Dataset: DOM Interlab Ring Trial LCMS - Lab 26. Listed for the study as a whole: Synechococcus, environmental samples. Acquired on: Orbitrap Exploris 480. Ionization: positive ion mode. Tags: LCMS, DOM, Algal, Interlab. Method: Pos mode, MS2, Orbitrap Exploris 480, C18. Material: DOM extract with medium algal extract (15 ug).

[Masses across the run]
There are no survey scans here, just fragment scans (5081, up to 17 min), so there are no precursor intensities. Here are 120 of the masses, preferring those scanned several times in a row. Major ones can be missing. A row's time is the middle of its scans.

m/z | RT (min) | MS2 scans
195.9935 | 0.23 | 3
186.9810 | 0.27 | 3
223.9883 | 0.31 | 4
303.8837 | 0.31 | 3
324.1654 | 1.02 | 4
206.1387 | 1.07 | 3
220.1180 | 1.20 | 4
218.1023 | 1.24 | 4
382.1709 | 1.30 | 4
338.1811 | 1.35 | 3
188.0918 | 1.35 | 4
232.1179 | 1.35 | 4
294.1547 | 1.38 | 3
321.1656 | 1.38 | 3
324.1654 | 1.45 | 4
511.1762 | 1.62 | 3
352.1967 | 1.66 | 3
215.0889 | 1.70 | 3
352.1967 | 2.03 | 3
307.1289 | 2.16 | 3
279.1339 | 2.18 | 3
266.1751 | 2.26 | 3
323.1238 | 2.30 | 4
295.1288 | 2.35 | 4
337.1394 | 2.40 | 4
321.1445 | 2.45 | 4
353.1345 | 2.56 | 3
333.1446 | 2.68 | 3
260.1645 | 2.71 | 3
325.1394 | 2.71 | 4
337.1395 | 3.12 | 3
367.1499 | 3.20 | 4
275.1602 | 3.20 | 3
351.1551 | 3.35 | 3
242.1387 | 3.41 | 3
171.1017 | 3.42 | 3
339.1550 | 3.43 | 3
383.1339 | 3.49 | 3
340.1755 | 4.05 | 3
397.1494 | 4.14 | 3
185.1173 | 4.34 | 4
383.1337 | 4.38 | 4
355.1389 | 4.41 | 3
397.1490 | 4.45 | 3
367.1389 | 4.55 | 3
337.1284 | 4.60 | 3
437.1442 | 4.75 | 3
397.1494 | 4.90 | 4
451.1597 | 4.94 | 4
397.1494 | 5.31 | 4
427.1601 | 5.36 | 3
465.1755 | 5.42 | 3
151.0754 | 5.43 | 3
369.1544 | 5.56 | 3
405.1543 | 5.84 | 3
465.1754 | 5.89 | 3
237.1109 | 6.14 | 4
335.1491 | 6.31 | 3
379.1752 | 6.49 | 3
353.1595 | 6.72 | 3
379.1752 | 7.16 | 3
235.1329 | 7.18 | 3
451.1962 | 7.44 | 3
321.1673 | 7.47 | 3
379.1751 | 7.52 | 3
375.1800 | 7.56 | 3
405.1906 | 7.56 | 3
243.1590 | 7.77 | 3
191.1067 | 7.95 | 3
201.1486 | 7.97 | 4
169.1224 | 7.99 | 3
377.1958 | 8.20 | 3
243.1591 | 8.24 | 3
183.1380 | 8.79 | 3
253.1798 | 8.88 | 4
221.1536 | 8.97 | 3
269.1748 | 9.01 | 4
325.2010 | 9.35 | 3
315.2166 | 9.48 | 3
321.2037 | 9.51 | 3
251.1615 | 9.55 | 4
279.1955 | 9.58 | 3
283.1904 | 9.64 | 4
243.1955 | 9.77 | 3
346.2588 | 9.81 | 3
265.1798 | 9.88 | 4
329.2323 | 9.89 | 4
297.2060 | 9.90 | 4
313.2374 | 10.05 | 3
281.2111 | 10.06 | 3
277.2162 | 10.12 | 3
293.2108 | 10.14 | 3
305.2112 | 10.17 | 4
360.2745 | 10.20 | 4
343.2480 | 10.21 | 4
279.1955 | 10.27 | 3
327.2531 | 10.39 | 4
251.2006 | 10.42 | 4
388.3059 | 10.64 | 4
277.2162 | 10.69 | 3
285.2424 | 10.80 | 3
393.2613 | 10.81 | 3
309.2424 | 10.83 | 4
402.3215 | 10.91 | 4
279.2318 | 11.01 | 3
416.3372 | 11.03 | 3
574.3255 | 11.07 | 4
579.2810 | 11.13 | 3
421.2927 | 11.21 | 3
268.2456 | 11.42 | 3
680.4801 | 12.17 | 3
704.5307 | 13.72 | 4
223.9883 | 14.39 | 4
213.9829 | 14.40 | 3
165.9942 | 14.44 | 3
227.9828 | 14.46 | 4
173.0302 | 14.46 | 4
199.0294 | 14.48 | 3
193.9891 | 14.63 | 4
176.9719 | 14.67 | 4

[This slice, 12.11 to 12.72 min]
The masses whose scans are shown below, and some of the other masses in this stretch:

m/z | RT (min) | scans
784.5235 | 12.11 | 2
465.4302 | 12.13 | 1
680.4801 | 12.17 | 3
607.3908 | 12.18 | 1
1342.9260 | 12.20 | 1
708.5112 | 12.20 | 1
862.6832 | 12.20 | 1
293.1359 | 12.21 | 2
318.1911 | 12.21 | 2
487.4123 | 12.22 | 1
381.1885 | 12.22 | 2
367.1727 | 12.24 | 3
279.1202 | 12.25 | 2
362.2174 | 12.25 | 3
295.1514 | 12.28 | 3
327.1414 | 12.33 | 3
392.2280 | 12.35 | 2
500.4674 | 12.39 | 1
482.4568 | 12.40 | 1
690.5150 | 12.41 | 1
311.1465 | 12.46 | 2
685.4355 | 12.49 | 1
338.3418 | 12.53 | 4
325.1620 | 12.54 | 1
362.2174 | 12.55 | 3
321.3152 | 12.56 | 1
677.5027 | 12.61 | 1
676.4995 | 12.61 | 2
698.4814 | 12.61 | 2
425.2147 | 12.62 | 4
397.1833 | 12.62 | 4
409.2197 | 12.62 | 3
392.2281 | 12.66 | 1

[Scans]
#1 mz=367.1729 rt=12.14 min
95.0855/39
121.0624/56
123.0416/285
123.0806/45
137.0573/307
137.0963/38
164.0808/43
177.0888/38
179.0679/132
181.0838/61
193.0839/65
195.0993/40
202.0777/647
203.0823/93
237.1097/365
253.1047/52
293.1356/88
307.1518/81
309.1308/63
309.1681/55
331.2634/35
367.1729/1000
Likely formula C17H28O7 ([M+Na]+, ion C17H28NaO7+).
Assigned peaks:
  95.0855 C7H11+
  121.0624 C6H10NaO+
  123.0416 C5H8NaO2+
  123.0806 C8H11O+
  137.0573 C6H10NaO2+
  137.0963 C9H13O+
  177.0888 C9H14NaO2+
  179.0679 C8H12NaO3+
  181.0838 C8H14NaO3+
  193.0839 C9H14NaO3+
  195.0993 C9H16NaO3+
  237.1097 C11H18NaO4+
  253.1047 C11H18NaO5+
  293.1356 C14H22NaO5+
  307.1518 C15H24NaO5+
  309.1308 C14H22NaO6+
  309.1681 C15H26NaO5+
  367.1729 precursor

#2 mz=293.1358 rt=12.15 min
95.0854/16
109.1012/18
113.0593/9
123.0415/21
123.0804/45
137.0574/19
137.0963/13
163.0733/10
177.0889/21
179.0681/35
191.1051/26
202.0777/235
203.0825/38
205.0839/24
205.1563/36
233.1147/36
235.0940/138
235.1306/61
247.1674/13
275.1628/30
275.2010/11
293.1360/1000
Ion formula probably C14H22NaO5+. The call may need more than this one scan.
Assigned peaks:
  95.0854 C7H11+
  109.1012 C8H13+
  113.0593 C6H9O2+
  123.0415 C5H8NaO2+
  123.0804 C8H11O+
  137.0574 C6H10NaO2+
  137.0963 C9H13O+
  163.0733 C8H12NaO2+
  177.0889 C9H14NaO2+
  179.0681 C8H12NaO3+
  191.1051 C10H16NaO2+
  205.0839 C10H14NaO3+
  205.1563 C12H22NaO+
  233.1147 C12H18NaO3+
  235.0940 C11H16NaO4+
  235.1306 C12H20NaO3+
  293.1360 precursor

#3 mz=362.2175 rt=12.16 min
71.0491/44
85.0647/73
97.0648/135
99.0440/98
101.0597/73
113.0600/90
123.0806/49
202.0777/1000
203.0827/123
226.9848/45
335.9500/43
Ion formula probably C17H32NO7+. This ion alone may not settle the call. Some main peaks are unassigned, so the spectrum may be mixed.

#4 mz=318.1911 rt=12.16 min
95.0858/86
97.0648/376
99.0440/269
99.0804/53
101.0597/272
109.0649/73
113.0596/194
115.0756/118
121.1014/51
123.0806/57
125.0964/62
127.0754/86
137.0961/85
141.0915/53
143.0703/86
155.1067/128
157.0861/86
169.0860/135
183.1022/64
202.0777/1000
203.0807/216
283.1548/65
Ion formula probably C15H28NO6+. The call may need more than this one scan.
Assigned peaks:
  95.0858 C7H11+
  97.0648 C6H9O+
  99.0440 C5H7O2+
  99.0804 C6H11O+
  101.0597 C5H9O2+
  109.0649 C7H9O+
  113.0596 C6H9O2+
  115.0756 C6H11O2+
  121.1014 C9H13+
  123.0806 C8H11O+
  125.0964 C8H13O+
  127.0754 C7H11O2+
  137.0961 C9H13O+
  141.0915 C8H13O2+
  143.0703 C7H11O3+
  155.1067 C9H15O2+
  157.0861 C8H13O3+
  169.0860 C9H13O3+
  183.1022 C10H15O3+
  283.1548 C15H23O5+

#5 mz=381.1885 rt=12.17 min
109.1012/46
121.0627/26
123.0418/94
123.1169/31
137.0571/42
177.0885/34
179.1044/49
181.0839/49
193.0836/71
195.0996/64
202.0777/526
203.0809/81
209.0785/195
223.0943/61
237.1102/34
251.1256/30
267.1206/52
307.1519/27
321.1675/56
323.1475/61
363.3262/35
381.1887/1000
Likely formula C18H30O7 ([M+Na]+, ion C18H30NaO7+).

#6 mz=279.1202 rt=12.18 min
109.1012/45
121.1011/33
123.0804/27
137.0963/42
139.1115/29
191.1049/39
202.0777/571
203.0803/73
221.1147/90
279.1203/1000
Ion formula probably C13H20NaO5+. This ion alone may not settle the call.

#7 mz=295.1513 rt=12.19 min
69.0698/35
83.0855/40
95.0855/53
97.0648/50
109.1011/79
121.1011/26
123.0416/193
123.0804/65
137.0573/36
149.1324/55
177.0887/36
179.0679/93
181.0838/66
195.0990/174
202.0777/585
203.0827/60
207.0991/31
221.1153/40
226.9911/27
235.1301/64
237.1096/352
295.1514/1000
Likely magnesium adduct ion: MgC16H24O2Na+.

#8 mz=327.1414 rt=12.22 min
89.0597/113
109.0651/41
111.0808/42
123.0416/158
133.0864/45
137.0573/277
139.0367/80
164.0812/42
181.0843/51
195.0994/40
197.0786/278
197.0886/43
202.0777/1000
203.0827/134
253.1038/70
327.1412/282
Ion formula probably C14H24NaO7+.

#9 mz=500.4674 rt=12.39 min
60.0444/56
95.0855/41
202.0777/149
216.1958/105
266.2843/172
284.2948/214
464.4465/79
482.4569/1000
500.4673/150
Likely formula C30H61NO4 ([M+H]+, ion C30H62NO4+). Likely class: Sphingolipids.
Assigned peaks:
  60.0444 C2H6NO+
  95.0855 C7H11+
  216.1958 C12H26NO2+
  266.2843 C18H36N+
  284.2948 C18H38NO+
  464.4465 C30H58NO2+
  482.4569 C30H60NO3+
  500.4673 precursor

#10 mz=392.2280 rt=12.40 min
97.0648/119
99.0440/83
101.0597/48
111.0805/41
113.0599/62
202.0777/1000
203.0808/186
Ion formula probably C18H34NO8+. This ion alone may not settle the call.
Assigned peaks:
  97.0648 C6H9O+
  99.0440 C5H7O2+
  101.0597 C5H9O2+
  111.0805 C7H11O+
  113.0599 C6H9O2+

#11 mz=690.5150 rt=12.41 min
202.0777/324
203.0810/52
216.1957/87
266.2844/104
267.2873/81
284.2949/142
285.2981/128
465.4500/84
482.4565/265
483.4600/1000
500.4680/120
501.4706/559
Ion formula probably C37H72NO10+.

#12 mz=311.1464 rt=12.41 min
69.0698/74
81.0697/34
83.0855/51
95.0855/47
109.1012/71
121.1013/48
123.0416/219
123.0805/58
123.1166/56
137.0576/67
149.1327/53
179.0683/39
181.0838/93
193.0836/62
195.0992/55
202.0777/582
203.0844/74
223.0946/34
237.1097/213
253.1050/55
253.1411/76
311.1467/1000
Ion formula probably C14H24NaO6+.
Assigned peaks:
  69.0698 C5H9+
  81.0697 C6H9+
  83.0855 C6H11+
  95.0855 C7H11+
  109.1012 C8H13+
  121.1013 C9H13+
  123.0416 C5H8NaO2+
  123.0805 C8H11O+
  123.1166 C9H15+
  137.0576 C6H10NaO2+
  149.1327 C11H17+
  179.0683 C8H12NaO3+
  181.0838 C8H14NaO3+
  193.0836 C9H14NaO3+
  195.0992 C9H16NaO3+
  223.0946 C10H16NaO4+
  237.1097 C11H18NaO4+
  253.1050 C11H18NaO5+
  253.1411 C12H22NaO4+
  311.1467 precursor

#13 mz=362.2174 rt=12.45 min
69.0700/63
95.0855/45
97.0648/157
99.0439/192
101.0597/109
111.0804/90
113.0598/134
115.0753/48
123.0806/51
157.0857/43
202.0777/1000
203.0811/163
Ion formula probably C17H32NO7+. This ion alone may not settle the call. Some main peaks are unassigned, so the spectrum may be mixed.

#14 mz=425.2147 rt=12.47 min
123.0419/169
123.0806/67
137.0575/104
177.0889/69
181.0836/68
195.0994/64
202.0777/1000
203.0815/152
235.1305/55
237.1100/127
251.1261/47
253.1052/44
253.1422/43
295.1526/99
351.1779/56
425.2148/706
Likely formula C20H34O8 ([M+Na]+, ion C20H34NaO8+). This scan alone may not settle the call.
Assigned peaks:
  123.0419 C5H8NaO2+
  123.0806 C8H11O+
  137.0575 C6H10NaO2+
  177.0889 C9H14NaO2+
  181.0836 C8H14NaO3+
  195.0994 C9H16NaO3+
  235.1305 C12H20NaO3+
  237.1100 C11H18NaO4+
  251.1261 C12H20NaO4+
  253.1052 C11H18NaO5+
  351.1779 C17H28NaO6+
  425.2148 precursor

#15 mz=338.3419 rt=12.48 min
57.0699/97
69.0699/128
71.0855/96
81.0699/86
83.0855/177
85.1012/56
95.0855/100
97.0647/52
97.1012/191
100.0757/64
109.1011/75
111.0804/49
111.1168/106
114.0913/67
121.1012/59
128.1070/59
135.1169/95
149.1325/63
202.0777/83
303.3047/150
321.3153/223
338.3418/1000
Likely formula C22H43NO ([M+H]+, ion C22H44NO+).
Assigned peaks:
  57.0699 C4H9+
  69.0699 C5H9+
  71.0855 C5H11+
  81.0699 C6H9+
  83.0855 C6H11+
  85.1012 C6H13+
  95.0855 C7H11+
  97.0647 C6H9O+
  97.1012 C7H13+
  100.0757 C5H10NO+
  109.1011 C8H13+
  111.0804 C7H11O+
  111.1168 C8H15+
  114.0913 C6H12NO+
  121.1012 C9H13+
  128.1070 C7H14NO+
  135.1169 C10H15+
  149.1325 C11H17+
  303.3047 C22H39+
  321.3153 C22H41O+
  338.3418 precursor

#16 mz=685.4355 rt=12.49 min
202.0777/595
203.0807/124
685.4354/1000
[M+Na]+ of C42H63O4P, probably Tris(2,4-di-tert-butylphenyl)phosphate, CC(C)(C)c1ccc(OP(=O)(Oc2ccc(C(C)(C)C)cc2C(C)(C)C)Oc2ccc(C(C)(C)C)cc2C(C)(C)C)c(C(C)(C)C)c1. This ion alone may not settle the call.

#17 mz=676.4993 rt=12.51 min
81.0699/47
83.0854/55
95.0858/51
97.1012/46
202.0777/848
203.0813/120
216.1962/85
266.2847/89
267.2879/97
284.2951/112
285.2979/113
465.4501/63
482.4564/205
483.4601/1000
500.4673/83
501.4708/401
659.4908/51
Ion formula C36H70NO10+; adduct and structure open. This scan alone may not settle the call.

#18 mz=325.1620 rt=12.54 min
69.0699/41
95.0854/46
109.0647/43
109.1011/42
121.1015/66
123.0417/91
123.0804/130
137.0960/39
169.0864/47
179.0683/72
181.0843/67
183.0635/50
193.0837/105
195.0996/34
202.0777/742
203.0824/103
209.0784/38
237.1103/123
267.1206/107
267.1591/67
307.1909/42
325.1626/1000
Ion formula probably C15H26NaO6+. This ion alone may not settle the call.

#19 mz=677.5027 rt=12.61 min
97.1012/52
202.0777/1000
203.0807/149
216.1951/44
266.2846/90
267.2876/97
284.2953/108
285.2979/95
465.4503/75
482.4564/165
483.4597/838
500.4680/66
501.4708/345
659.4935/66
Ion formula probably C36H70NO10+. What was isolated is the M+1 isotope of that ion.

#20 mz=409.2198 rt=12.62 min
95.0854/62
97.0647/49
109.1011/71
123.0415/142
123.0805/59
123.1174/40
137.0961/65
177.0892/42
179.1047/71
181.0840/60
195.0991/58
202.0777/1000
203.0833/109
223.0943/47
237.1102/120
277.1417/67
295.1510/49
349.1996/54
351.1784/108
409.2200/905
Likely formula C20H34O7 ([M+Na]+, ion C20H34NaO7+).

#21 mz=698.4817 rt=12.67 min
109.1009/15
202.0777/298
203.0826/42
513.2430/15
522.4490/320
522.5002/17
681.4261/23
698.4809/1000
Likely formula C36H69NO10 ([M+Na]+, ion C36H69NNaO10+). This ion alone may not settle the call.
Assigned peaks:
  109.1009 C8H13+
  522.4490 C30H61NNaO4+
  698.4809 precursor

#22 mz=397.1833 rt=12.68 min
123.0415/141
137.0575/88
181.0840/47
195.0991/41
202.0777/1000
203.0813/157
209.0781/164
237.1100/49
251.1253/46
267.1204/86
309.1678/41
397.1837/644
Ion formula probably C18H30NaO8+.
Assigned peaks:
  123.0415 C5H8NaO2+
  137.0575 C6H10NaO2+
  181.0840 C8H14NaO3+
  195.0991 C9H16NaO3+
  209.0781 C9H14NaO4+
  237.1100 C11H18NaO4+
  251.1253 C12H20NaO4+
  267.1204 C12H20NaO5+
  309.1678 C15H26NaO5+
  397.1837 precursor

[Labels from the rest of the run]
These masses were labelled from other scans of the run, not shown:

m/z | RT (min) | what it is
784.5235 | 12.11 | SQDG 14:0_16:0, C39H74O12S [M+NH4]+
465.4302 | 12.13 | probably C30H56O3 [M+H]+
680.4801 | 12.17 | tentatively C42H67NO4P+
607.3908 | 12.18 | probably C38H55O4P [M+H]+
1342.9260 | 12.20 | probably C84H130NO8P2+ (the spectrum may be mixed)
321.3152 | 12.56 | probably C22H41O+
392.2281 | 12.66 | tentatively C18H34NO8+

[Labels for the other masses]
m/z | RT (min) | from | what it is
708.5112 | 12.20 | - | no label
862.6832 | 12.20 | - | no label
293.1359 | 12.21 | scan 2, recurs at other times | tentatively C14H22NaO5+ (perhaps background, or a peak's tail)
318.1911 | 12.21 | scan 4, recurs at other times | tentatively C15H28NO6+ (perhaps background, or a peak's tail)
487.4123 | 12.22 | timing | probably [M+Na]+ of the molecule that gives 465.4302 (C30H56O3)
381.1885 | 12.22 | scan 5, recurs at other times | probably C18H30O7 [M+Na]+ (perhaps background, or a peak's tail)
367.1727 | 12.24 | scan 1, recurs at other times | probably C17H28O7 [M+Na]+ (perhaps background, or a peak's tail)
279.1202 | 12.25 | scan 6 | tentatively C13H20NaO5+
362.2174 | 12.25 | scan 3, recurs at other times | tentatively C17H32NO7+ (the spectrum may be mixed) (perhaps background, or a peak's tail)
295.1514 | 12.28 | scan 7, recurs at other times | probably a magnesium adduct ion (perhaps background, or a peak's tail)
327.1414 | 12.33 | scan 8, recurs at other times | tentatively C14H24NaO7+ (perhaps background, or a peak's tail)
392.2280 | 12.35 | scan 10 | tentatively C18H34NO8+
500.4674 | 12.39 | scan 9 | probably C30H61NO4 [M+H]+
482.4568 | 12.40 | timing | probably [M+H-H2O]+ of the molecule that gives 500.4674 (C30H61NO4)
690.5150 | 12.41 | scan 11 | tentatively C37H72NO10+
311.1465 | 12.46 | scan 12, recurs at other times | tentatively C14H24NaO6+ (perhaps background, or a peak's tail)
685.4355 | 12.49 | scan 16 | likely Tris(2,4-di-tert-butylphenyl)phosphate, C42H63O4P [M+Na]+, usually a lab contaminant
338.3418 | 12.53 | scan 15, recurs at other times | probably C22H43NO [M+H]+ (perhaps background, or a peak's tail)
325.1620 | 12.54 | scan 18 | tentatively C15H26NaO6+
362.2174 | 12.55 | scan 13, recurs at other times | tentatively C17H32NO7+ (the spectrum may be mixed) (perhaps background, or a peak's tail)
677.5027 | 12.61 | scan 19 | perhaps an isotope peak of C36H70NO10+
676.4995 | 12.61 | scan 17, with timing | probably [M+H]+ of the molecule that gives 698.4814 (C36H69NO10)
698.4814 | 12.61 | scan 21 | probably C36H69NO10 [M+Na]+
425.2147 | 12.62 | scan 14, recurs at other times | probably C20H34O8 [M+Na]+ (perhaps background, or a peak's tail)
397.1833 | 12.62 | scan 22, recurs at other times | tentatively C18H30NaO8+ (perhaps background, or a peak's tail)
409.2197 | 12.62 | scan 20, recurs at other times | probably C20H34O7 [M+Na]+ (perhaps background, or a peak's tail)

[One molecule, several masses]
- At 12.13 min, 2 masses probably come from one molecule, C30H56O3: 465.4302 [M+H]+ and 487.4123 [M+Na]+.
- At 12.39 min, 2 masses probably come from one molecule, C30H61NO4: 500.4674 [M+H]+ and 482.4568 [M+H-H2O]+.
- At 12.61 min, 2 masses probably come from one molecule, C36H69NO10: 698.4814 [M+Na]+ and 676.4995 [M+H]+.